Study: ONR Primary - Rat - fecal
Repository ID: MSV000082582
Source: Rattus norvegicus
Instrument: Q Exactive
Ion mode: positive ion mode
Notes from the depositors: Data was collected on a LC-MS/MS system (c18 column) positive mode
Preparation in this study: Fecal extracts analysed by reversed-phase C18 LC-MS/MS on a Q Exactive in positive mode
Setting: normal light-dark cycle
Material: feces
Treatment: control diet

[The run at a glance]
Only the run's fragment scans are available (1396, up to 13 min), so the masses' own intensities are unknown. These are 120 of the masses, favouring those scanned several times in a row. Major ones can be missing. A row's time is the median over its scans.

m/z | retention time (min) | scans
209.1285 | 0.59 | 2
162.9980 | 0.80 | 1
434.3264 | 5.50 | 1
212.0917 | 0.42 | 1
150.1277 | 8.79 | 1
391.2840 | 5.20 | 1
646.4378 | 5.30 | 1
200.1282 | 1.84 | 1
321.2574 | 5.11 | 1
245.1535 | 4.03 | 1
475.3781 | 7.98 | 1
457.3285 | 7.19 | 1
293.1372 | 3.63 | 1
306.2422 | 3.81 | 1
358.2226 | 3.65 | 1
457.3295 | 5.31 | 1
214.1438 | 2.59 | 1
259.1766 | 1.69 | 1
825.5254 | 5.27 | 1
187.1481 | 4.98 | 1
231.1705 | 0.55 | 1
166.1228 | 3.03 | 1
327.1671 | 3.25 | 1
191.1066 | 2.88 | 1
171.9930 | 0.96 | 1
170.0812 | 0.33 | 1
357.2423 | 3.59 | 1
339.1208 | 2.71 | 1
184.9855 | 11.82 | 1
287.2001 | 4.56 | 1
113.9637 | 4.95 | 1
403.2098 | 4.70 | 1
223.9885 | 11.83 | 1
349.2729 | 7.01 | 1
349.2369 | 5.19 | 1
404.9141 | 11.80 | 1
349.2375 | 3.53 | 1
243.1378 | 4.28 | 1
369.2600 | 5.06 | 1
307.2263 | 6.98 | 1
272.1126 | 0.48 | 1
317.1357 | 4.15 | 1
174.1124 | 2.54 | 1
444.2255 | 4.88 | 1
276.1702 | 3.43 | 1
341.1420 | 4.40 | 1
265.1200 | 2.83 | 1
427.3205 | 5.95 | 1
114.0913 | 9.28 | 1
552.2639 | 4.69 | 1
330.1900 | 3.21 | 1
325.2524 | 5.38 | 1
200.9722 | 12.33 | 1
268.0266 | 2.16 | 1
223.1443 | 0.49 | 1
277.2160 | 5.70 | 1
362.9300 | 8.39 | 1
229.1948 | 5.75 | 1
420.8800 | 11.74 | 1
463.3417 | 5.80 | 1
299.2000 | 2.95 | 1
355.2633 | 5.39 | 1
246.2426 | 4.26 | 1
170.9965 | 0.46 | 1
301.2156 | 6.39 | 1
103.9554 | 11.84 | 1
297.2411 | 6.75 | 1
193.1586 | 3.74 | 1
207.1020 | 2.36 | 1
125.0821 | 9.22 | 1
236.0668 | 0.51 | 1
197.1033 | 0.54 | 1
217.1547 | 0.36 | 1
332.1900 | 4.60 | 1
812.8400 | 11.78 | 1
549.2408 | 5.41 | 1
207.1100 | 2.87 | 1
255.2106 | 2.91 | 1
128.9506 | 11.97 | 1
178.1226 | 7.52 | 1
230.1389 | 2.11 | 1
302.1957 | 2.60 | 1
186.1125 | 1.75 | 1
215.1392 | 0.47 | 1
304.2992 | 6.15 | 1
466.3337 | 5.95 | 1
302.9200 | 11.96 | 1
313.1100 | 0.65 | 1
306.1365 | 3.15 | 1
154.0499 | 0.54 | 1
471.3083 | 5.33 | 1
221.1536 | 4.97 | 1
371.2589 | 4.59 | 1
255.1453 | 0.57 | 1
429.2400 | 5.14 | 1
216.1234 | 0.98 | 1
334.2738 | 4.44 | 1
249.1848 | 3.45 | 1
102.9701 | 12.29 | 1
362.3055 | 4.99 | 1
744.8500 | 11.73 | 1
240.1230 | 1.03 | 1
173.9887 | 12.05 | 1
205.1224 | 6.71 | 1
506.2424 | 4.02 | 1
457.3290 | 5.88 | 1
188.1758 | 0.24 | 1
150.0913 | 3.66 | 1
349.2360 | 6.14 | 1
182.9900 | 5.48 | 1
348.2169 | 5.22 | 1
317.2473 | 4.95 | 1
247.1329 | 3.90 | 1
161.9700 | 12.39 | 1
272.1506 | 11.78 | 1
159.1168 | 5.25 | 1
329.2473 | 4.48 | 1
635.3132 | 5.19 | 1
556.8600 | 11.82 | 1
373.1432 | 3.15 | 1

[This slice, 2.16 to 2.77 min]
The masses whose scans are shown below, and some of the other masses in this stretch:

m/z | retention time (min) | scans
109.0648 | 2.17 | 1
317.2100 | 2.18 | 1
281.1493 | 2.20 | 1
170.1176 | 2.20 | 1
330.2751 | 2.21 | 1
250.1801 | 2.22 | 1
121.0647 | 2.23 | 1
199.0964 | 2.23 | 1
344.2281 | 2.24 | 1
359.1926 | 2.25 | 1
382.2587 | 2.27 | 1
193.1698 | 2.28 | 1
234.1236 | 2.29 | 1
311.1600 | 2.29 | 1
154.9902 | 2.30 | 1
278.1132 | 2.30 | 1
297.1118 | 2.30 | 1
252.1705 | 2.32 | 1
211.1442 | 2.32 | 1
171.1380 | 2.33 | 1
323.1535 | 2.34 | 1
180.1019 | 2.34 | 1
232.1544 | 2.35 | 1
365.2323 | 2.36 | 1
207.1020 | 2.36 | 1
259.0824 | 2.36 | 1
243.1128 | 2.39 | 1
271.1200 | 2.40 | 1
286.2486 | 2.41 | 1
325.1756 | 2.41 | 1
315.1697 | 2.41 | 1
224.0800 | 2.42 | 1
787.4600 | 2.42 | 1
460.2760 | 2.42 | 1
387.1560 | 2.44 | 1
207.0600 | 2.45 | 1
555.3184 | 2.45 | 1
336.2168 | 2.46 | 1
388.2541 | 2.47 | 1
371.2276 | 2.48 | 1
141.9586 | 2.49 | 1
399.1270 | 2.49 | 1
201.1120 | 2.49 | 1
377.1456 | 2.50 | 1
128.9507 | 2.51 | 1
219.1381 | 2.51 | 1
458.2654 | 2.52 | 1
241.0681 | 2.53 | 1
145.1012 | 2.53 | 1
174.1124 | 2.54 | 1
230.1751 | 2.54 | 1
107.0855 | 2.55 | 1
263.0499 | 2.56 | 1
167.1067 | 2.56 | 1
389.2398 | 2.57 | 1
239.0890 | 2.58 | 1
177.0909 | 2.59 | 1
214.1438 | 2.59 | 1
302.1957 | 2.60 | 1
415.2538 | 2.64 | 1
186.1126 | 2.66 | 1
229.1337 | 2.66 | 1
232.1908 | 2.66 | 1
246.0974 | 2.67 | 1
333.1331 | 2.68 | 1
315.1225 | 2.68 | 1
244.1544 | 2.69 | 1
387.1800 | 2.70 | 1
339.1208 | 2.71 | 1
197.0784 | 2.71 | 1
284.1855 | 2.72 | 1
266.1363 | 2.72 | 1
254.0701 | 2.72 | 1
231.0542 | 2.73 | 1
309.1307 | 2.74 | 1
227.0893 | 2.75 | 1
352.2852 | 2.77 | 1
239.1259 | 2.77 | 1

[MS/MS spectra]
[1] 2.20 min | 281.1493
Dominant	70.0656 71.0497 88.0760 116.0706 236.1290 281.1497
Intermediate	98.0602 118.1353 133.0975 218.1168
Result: Best ion formula, uncertain: C14H21N2O4+. Estimated probability 0.79.
Peak formulas, by exact mass: 281.1497: precursor | 236.1290: C13H18NO3+ loss of CH3NO | 218.1168: C13H16NO2+ loss of CH5NO2 | 133.0975: C5H13N2O2+ | 116.0706: C5H10NO2+ | 98.0602: C5H8NO+ | 88.0760: C4H10NO+ | 71.0497: C4H7O+ | 70.0656: C4H8N+
Structure candidates for C14H20N2O4 [M+H]+, most likely first: NCCCC(NC(Cc1ccccc1)C(=O)O)C(=O)O: 17% | 2-amino-5-[[2-(4-methoxyphenyl)acetyl]amino]pentanoic acid, COc1ccc(CC(=O)NCCCC(N)C(=O)O)cc1: 7% | NCCCC(NC(=O)CCc1ccc(O)cc1)C(=O)O (in silico): 3% | something else: 73%

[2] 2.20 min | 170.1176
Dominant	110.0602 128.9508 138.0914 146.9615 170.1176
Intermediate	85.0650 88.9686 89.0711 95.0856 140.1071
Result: Likely formula C9H15NO2 ([M+H]+, ion C9H16NO2+). Some main peaks are unassigned, so the spectrum may be mixed.

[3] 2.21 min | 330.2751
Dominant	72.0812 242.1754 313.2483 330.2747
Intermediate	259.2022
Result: Likely formula C17H35N3O3 ([M+H]+, ion C17H36N3O3+). Estimated probability 0.94.
Peak formulas, by exact mass: 330.2747: precursor | 313.2483: C17H33N2O3+ loss of NH3 | 259.2022: C13H27N2O3+ loss of C4H9N | 242.1754: C13H24NO3+ loss of C4H12N2 | 72.0812: C4H10N+
Structure candidates for C17H35N3O3 [M+H]+, most likely first: NCCCCNCCCNC(=O)CCCCCCCCC(=O)O (in silico): 14% | NCCCNCCCCNC(=O)CCCCCCCCC(=O)O (in silico): 7% | something else: 79%

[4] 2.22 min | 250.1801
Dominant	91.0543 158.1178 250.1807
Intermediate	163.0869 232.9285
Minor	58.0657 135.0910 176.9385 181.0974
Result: Likely formula C15H24NO2 ([M]+, ion C15H24NO2+). A better scan would help confirm this. Estimated probability 0.85.
Peak formulas, by exact mass: 250.1807: precursor | 158.1178: C8H16NO2+ loss of C7H8 | 91.0543: C7H7+ | 58.0657: C3H8N+
Structure candidates for C15H24NO2 [M]+, most likely first: C[N+](C)(CCCCCC(=O)O)Cc1ccccc1 (in silico): 15% | something else: 85%

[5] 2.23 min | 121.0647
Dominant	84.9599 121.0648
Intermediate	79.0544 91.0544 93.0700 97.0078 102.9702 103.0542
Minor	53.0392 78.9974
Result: The ion is C8H9O+.

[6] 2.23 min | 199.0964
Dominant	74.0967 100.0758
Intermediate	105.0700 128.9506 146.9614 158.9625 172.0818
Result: Best ion formula, uncertain: C10H15O4+. This spectrum alone may not be enough to confirm it. Some main peaks are unassigned, so the spectrum may be mixed.

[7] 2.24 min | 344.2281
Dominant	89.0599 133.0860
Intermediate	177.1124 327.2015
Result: heptaethylene glycol, OCCOCCOCCOCCOCCOCCOCCO; C14H30O8, [M+NH4]+. No standard was run. Estimated probability 0.96. Likely class: Organooxygen compounds.
Peak formulas, by exact mass: 327.2015: C14H31O8+ loss of NH3 | 177.1124: C8H17O4+ (piece *CCOCCOCCOCCO) | 133.0860: C6H13O3+ (piece *CCOCCOCCO) | 89.0599: C4H9O2+ (piece *CCOCCO)
Structure candidates for C14H30O8 [M+NH4]+, most likely first: heptaethylene glycol, OCCOCCOCCOCCOCCOCCOCCO: 96% | something else: 4%

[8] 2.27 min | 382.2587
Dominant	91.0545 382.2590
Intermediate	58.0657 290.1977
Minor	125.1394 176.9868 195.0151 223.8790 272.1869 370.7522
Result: Best ion formula, uncertain: C21H36NO5+. Estimated probability 0.87.
Peak formulas, by exact mass: 382.2590: precursor | 290.1977: C14H28NO5+ loss of C7H8 | 272.1869: C14H26NO4+ | 91.0545: C7H7+ | 58.0657: C3H8N+

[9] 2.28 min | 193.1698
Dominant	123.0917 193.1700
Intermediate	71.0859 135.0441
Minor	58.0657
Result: Best ion formula, uncertain: C12H21N2+. Estimated probability 0.88.
Peak formulas, by exact mass: 193.1700: precursor | 123.0917: C7H11N2+ loss of C5H10 | 71.0859: C5H11+ | 58.0657: C3H8N+

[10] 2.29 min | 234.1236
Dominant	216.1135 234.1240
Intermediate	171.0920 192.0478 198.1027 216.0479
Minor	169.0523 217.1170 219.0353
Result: Best ion formula, uncertain: C12H16N3O2+. Estimated probability 0.62.
Peak formulas, by exact mass: 234.1240: precursor | 216.1135: C12H14N3O+ loss of H2O | 198.1027: C12H12N3+ loss of 2 H2O | 171.0920: C11H11N2+ loss of CH5NO2

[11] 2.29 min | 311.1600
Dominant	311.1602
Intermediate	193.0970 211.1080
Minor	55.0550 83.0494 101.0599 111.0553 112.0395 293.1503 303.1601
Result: Best ion formula, uncertain: C15H23N2O5+. Estimated probability 0.68.
Peak formulas, by exact mass: 311.1602: precursor | 293.1503: C15H21N2O4+ loss of H2O | 211.1080: C10H15N2O3+ | 193.0970: C10H13N2O2+ | 112.0395: C5H6NO2+ | 111.0553: C5H7N2O+ | 101.0599: C5H9O2+ | 83.0494: C5H7O+ | 55.0550: C4H7+
Structure candidates for C15H22N2O5 [M+H]+, most likely first: 5-[[3-(4-carboxybutoxy)-2-pyridinyl]amino]pentanoic acid, O=C(O)CCCCNc1ncccc1OCCCCC(=O)O: 31% | O=C(O)CCCCN(CCCCC(=O)O)c1ncccc1O (in silico): 3% | something else: 66%

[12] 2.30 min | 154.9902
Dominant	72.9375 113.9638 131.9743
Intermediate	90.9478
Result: Likely inorganic or metal-containing ion. Estimated probability 0.80.

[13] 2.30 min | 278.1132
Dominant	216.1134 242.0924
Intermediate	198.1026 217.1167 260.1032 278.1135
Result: Likely formula C13H15N3O4 ([M+H]+, ion C13H16N3O4+). Estimated probability 0.72.
Peak formulas, by exact mass: 278.1135: precursor | 260.1032: C13H14N3O3+ loss of H2O | 242.0924: C13H12N3O2+ loss of 2 H2O | 216.1134: C12H14N3O+ loss of CH2O3 | 198.1026: C12H12N3+ loss of CH4O4

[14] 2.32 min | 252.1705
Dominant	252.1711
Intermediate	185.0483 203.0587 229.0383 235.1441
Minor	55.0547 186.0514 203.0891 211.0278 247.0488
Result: Best ion formula, uncertain: C13H22N3O2+. Another ion of the same compound would help confirm this.

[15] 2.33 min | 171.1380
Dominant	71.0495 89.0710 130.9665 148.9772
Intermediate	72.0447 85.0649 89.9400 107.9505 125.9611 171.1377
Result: The ion is C10H19O2+. Some main peaks are unassigned, so the spectrum may be mixed.

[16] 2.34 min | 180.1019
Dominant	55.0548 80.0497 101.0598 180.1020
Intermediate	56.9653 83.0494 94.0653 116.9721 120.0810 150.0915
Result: The ion is C10H14NO2+. Estimated probability 1.00.
Peak formulas, by exact mass: 180.1020: precursor | 150.0915: C9H12NO+ loss of CH2O | 120.0810: C8H10N+ loss of C2H4O2 | 101.0598: C5H9O2+ loss of C5H5N | 94.0653: C6H8N+ loss of C4H6O2 | 83.0494: C5H7O+ loss of C5H7NO | 80.0497: C5H6N+ | 55.0548: C4H7+
Structure candidates for C10H14NO2 [M]+, most likely first: carboxybutylpyridinium, O=C(O)CCCC[n+]1ccccc1: 29% | something else: 71%

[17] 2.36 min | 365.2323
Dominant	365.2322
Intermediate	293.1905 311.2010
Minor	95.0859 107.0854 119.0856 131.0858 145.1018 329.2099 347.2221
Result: Likely formula C21H32O5 ([M+H]+, ion C21H33O5+). Estimated probability 0.70.
Peak formulas, by exact mass: 365.2322: precursor | 347.2221: C21H31O4+ loss of H2O | 311.2010: C21H27O2+ loss of 3 H2O | 293.1905: C21H25O+ | 145.1018: C11H13+ | 131.0858: C10H11+ | 119.0856: C9H11+ | 107.0854: C8H11+ | 95.0859: C7H11+
Structure candidates for C21H32O5 [M+H]+, most likely first: Tetrahydrocortisone, CC12CCC(O)CC1CCC1C2C(=O)CC2(C)C1CCC2(O)C(=O)CO: 18% | CC12CC(=O)C3C(CC(O)C4CC(O)CCC43C)C1CCC2C(=O)CO: 15% | 3a,11b,21-Trihydroxy-20-oxo-5b-pregnan-18-al, CC12CCC(O)CC1CCC1C2C(O)CC2(C=O)C(C(=O)CO)CCC12: 11% | Tetrahydroaldosterone, CC12CCC(O)CC1CCC1C2C2CC3(C(O)O2)C(C(=O)CO)CCC13: 5% | something else: 51%

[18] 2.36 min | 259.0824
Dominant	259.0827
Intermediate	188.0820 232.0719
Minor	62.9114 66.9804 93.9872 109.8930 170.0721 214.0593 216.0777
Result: Likely formula C12H10N4O3 ([M+H]+, ion C12H11N4O3+). Estimated probability 0.98. Likely class: Pteridines and derivatives.
Peak formulas, by exact mass: 259.0827: precursor | 232.0719: C11H10N3O3+ loss of HCN | 216.0777: C11H10N3O2+ loss of HNCO | 188.0820: C10H10N3O+ loss of C2HNO2 | 170.0721: C10H8N3+ loss of C2H3NO3
Structure candidates for C12H10N4O3 [M+H]+, most likely first: 8-methoxy-7-methyl-1H-benzo[g]pteridine-2,4-dione, COc1cc2nc3[nH]c(=O)[nH]c(=O)c3nc2cc1C: 10% | 11-hydroxylumichrome, Cc1cc2nc3[nH]c(=O)[nH]c(=O)c3nc2cc1CO: 7% | something else: 83%

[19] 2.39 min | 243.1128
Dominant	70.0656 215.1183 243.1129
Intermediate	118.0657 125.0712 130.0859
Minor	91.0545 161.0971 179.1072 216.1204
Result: The ion is C14H15N2O2+. Estimated probability 1.00.
Peak formulas, by exact mass: 243.1129: precursor | 215.1183: C13H15N2O+ loss of CO | 161.0971: C11H13O+ loss of C3H2N2O | 125.0712: C6H9N2O+ | 118.0657: C8H8N+ | 91.0545: C7H7+ | 70.0656: C4H8N+

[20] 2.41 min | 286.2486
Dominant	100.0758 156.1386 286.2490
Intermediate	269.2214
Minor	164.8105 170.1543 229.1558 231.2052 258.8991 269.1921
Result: Likely formula C15H31N3O2 ([M+H]+, ion C15H32N3O2+). Estimated probability 0.90.
Peak formulas, by exact mass: 286.2490: precursor | 269.2214: C15H29N2O2+ loss of NH3 | 170.1543: C10H20NO+ | 156.1386: C9H18NO+ | 100.0758: C5H10NO+
Structure candidates for C15H31N3O2 [M+H]+, most likely first: CCCCCC(=O)NCCCCNCCCNC(C)=O (in silico): 9% | CC(=O)NCCCCNCCCNC(=O)C(C)C(C)C (in silico): 4% | CCCCCC(=O)NCCCNCCCCNC(C)=O (in silico): 4% | CC(=O)NCCCNCCCCNC(=O)C(C)C(C)C (in silico): 3% | something else: 80%

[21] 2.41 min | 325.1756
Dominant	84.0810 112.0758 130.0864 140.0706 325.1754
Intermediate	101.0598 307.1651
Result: Best ion formula, uncertain: C16H25N2O5+. Estimated probability 0.63.
Peak formulas, by exact mass: 325.1754: precursor | 307.1651: C16H23N2O4+ loss of H2O | 140.0706: C7H10NO2+ | 130.0864: C6H12NO2+ | 112.0758: C6H10NO+ | 101.0598: C5H9O2+ | 84.0810: C5H10N+

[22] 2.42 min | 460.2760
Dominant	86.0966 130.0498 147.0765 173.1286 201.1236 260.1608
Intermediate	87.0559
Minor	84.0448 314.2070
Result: Likely formula C20H37N5O7 ([M+H]+, ion C20H38N5O7+). Estimated probability 1.00.
Peak formulas, by exact mass: 314.2070: C15H28N3O4+ | 260.1608: C11H22N3O4+ | 201.1236: C9H17N2O3+ | 173.1286: C8H17N2O2+ | 147.0765: C5H11N2O3+ | 130.0498: C5H8NO3+ | 87.0559: C3H7N2O+ | 86.0966: C5H12N+ | 84.0448: C4H6NO+

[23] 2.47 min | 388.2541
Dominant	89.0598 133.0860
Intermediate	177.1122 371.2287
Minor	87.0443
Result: Octaethylene glycol, OCCOCCOCCOCCOCCOCCOCCOCCO; C16H34O9, [M+NH4]+. No standard was run. Estimated probability 0.91. Likely class: Organooxygen compounds.
Peak formulas, by exact mass: 371.2287: C16H35O9+ loss of NH3 | 177.1122: C8H17O4+ (piece *CCOCCOCCOCCO) | 133.0860: C6H13O3+ (piece *CCOCCOCCO) | 89.0598: C4H9O2+ (piece *CCOCCO) | 87.0443: C4H7O2+
Structure candidates for C16H34O9 [M+NH4]+, most likely first: Octaethylene glycol, OCCOCCOCCOCCOCCOCCOCCOCCO: 91% | something else: 9%

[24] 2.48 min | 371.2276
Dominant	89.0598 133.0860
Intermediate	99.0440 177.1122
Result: Comes out with scan 23, and the two masses fit one molecule, C16H34O9, as [M+NH4]+ there and [M+H]+ here. Octaethylene glycol, OCCOCCOCCOCCOCCOCCOCCOCCO; C16H34O9, [M+H]+. No standard was run. Estimated probability 0.90.
Peak formulas, by exact mass: 177.1122: C8H17O4+ (piece *CCOCCOCCOCCO) | 133.0860: C6H13O3+ (piece *CCOCCOCCO) | 99.0440: C5H7O2+ | 89.0598: C4H9O2+ (piece *CCOCCO)
Structure candidates for C16H34O9 [M+H]+, most likely first: Octaethylene glycol, OCCOCCOCCOCCOCCOCCOCCOCCO: 90% | something else: 10%

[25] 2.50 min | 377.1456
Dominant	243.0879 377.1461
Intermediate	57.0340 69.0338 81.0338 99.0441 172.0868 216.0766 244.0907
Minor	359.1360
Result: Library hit: Riboflavin; C17H20N4O6; [M+H]+; Cc1cc2nc3c(O)nc(=O)nc-3n(CC(O)C(O)C(O)CO)c2cc1C.
Peak formulas, by exact mass: 377.1461: precursor | 359.1360: C17H19N4O5+ loss of H2O | 243.0879: C12H11N4O2+ (piece *n1c2nc(=O)nc(O)c-2nc2cc(C)c(C)cc21) | 216.0766: C11H10N3O2+ | 172.0868: C10H10N3+ | 99.0441: C5H7O2+ | 81.0338: C5H5O+ | 69.0338: C4H5O+ | 57.0340: C3H5O+

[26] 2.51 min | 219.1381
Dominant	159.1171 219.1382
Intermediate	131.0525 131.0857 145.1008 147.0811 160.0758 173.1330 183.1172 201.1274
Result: The ion is C14H19O2+. Estimated probability 0.99.
Peak formulas, by exact mass: 219.1382: precursor | 201.1274: C14H17O+ loss of H2O | 183.1172: C14H15+ loss of 2 H2O | 173.1330: C13H17+ loss of CH2O2 | 159.1171: C12H15+ loss of C2H4O2 | 147.0811: C10H11O+ loss of C4H8O | 145.1008: C11H13+ loss of C3H6O2 | 131.0857: C10H11+ loss of C4H8O2

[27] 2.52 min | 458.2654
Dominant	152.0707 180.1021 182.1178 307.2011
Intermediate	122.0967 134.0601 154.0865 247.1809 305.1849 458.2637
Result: Best ion formula, uncertain: C25H36N3O5+. Estimated probability 0.56.
Peak formulas, by exact mass: 458.2637: precursor | 307.2011: C17H27N2O3+ | 305.1849: C17H25N2O3+ | 247.1809: C15H23N2O+ | 182.1178: C10H16NO2+ | 180.1021: C10H14NO2+ | 154.0865: C8H12NO2+ | 152.0707: C8H10NO2+ | 134.0601: C8H8NO+ | 122.0967: C8H12N+

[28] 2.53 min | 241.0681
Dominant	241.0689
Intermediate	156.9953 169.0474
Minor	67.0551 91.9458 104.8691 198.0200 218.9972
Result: Likely formula C9H14O6 ([M+Na]+, ion C9H14NaO6+). Estimated probability 0.91.
Peak formulas, by exact mass: 241.0689: precursor | 169.0474: C6H10NaO4+ loss of C3H4O2 | 67.0551: C5H7+

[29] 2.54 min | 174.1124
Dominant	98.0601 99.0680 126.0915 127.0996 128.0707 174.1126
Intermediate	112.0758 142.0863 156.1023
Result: Likely formula C8H15NO3 ([M+H]+, ion C8H16NO3+). Estimated probability 0.72.
Peak formulas, by exact mass: 174.1126: precursor | 156.1023: C8H14NO2+ loss of H2O | 142.0863: C7H12NO2+ loss of CH4O | 128.0707: C6H10NO2+ loss of C2H6O | 126.0915: C7H12NO+ loss of CH4O2 | 112.0758: C6H10NO+ loss of C2H6O2 | 98.0601: C5H8NO+ loss of C3H8O2

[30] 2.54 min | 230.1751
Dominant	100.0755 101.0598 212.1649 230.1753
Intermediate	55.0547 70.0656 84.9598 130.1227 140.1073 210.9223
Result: The ion is C12H24NO3+. Estimated probability 1.00.
Peak formulas, by exact mass: 230.1753: precursor | 212.1649: C12H22NO2+ loss of H2O | 140.1073: C8H14NO+ loss of C4H10O2 | 130.1227: C7H16NO+ | 101.0598: C5H9O2+ | 100.0755: C5H10NO+ | 70.0656: C4H8N+ | 55.0547: C4H7+

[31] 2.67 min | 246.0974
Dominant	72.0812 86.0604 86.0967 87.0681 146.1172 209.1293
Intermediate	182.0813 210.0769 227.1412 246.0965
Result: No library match. Tentative formulas, best first: C10H16NO6+, score 0.88. The first would be C10H15NO6 as [M+H]+. Assuming C10H16NO6+: assigned product ions: 210.0769 C10H12NO4+, 182.0813 C9H12NO3+, 146.1172 C7H16NO2+, 86.0967 C5H12N+, 86.0604 C4H8NO+, 72.0812 C4H10N+. Mass differences fit 2 H2O to 210.0769.

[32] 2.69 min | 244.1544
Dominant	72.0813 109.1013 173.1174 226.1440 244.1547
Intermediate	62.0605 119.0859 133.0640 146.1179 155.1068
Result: The ion is C12H22NO4+. Estimated probability 0.99.
Peak formulas, by exact mass: 244.1547: precursor | 226.1440: C12H20NO3+ loss of H2O | 173.1174: C9H17O3+ loss of C3H5NO | 155.1068: C9H15O2+ loss of C3H7NO2 | 146.1179: C7H16NO2+ loss of C5H6O2 | 133.0640: C9H9O+ | 119.0859: C9H11+ | 109.1013: C8H13+ | 72.0813: C4H10N+ | 62.0605: C2H8NO+

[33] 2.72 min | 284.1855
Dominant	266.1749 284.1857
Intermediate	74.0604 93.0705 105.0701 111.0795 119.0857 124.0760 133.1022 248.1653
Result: The ion is C15H26NO4+. Estimated probability 0.99.
Peak formulas, by exact mass: 284.1857: precursor | 266.1749: C15H24NO3+ loss of H2O | 248.1653: C15H22NO2+ loss of 2 H2O | 133.1022: C10H13+ | 124.0760: C7H10NO+ | 119.0857: C9H11+ | 105.0701: C8H9+ | 93.0705: C7H9+ | 74.0604: C3H8NO+

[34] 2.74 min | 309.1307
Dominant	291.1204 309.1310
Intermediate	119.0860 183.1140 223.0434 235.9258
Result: The ion is C14H22NaO6+. Estimated probability 0.92.
Peak formulas, by exact mass: 309.1310: precursor | 291.1204: C14H20NaO5+ loss of H2O | 119.0860: C9H11+

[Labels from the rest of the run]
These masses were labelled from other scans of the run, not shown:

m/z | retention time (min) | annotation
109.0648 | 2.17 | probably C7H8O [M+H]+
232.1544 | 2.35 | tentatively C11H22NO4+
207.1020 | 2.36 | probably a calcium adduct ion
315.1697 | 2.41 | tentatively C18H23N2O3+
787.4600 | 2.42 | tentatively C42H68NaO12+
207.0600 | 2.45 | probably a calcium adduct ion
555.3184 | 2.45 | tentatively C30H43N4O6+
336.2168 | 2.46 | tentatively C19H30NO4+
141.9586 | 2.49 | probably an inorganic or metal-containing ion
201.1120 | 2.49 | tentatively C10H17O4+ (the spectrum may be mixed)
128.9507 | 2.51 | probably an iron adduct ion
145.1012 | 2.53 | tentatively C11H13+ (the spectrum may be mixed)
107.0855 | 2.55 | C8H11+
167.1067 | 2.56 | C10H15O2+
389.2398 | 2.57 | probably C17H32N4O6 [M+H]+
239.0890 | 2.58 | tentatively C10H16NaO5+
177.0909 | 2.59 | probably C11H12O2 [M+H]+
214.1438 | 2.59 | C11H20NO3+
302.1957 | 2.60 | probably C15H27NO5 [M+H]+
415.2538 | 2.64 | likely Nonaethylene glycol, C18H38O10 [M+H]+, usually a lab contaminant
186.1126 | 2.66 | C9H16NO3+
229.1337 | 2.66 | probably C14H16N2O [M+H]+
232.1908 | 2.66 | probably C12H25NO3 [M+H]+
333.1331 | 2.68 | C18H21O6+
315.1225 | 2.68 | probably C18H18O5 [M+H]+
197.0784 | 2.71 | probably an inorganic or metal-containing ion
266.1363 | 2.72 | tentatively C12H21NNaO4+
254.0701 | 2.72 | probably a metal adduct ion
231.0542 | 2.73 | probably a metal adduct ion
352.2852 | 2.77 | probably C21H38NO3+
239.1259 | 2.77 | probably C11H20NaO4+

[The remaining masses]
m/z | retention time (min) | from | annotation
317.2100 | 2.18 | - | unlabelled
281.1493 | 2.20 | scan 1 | tentatively C14H21N2O4+
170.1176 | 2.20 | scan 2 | probably C9H15NO2 [M+H]+ (the spectrum may be mixed)
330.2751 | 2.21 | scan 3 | probably C17H35N3O3 [M+H]+
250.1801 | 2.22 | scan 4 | probably C15H24NO2 [M]+
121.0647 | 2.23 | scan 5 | probably C8H9O+
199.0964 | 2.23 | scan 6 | tentatively C10H15O4+ (the spectrum may be mixed)
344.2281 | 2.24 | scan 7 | heptaethylene glycol, C14H30O8 [M+NH4]+, usually a lab contaminant
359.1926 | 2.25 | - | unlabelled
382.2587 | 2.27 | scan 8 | tentatively C21H36NO5+
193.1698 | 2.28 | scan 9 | tentatively C12H21N2+
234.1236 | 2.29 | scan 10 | tentatively C12H16N3O2+
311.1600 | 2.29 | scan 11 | tentatively C15H23N2O5+
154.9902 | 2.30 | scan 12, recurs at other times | probably an inorganic or metal-containing ion (perhaps background, or a peak's tail)
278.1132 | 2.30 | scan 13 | probably C13H15N3O4 [M+H]+
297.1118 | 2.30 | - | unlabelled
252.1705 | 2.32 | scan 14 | tentatively C13H22N3O2+
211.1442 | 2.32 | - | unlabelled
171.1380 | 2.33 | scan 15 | probably C10H19O2+ (the spectrum may be mixed)
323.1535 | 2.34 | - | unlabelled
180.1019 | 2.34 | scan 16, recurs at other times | C10H14NO2+ (perhaps background, or a peak's tail)
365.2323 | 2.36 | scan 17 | probably C21H32O5 [M+H]+
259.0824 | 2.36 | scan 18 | probably C12H10N4O3 [M+H]+
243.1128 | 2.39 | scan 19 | C14H15N2O2+
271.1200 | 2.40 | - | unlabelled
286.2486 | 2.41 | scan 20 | probably C15H31N3O2 [M+H]+
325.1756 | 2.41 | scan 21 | tentatively C16H25N2O5+
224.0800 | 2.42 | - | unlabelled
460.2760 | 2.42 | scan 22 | probably C20H37N5O7 [M+H]+
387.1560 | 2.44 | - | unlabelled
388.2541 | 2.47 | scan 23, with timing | probably [M+NH4]+ of the molecule that gives 371.2276 (Octaethylene glycol), usually a lab contaminant
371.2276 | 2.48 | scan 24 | Octaethylene glycol, C16H34O9 [M+H]+, usually a lab contaminant
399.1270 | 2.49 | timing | probably [M+Na]+ of the molecule that gives 377.1456 (putatively Riboflavin)
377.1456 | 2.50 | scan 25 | putatively Riboflavin, C17H20N4O6 [M+H]+
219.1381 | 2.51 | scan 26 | C14H19O2+
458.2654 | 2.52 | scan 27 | tentatively C25H36N3O5+
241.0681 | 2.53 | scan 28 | probably C9H14O6 [M+Na]+
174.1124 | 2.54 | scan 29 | probably C8H15NO3 [M+H]+
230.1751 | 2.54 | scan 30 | C12H24NO3+
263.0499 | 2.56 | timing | probably [M+2Na-H]+ of the molecule that gives 241.0681 (C9H14O6)
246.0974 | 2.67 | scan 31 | unlabelled
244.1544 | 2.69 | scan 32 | C12H22NO4+
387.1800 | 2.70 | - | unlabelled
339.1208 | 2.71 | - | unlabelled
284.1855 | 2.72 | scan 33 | C15H26NO4+
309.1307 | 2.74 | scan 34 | C14H22NaO6+
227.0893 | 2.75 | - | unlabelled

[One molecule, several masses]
- At 2.48 min, 2 masses probably come from one molecule, Octaethylene glycol (C16H34O9), usually a lab contaminant: 371.2276 [M+H]+ and 388.2541 [M+NH4]+.
- At 2.50 min, 2 masses probably come from one molecule, putatively Riboflavin (C17H20N4O6): 377.1456 [M+H]+ and 399.1270 [M+Na]+.
- At 2.53 min, 2 masses probably come from one molecule, C9H14O6: 241.0681 [M+Na]+ and 263.0499 [M+2Na-H]+.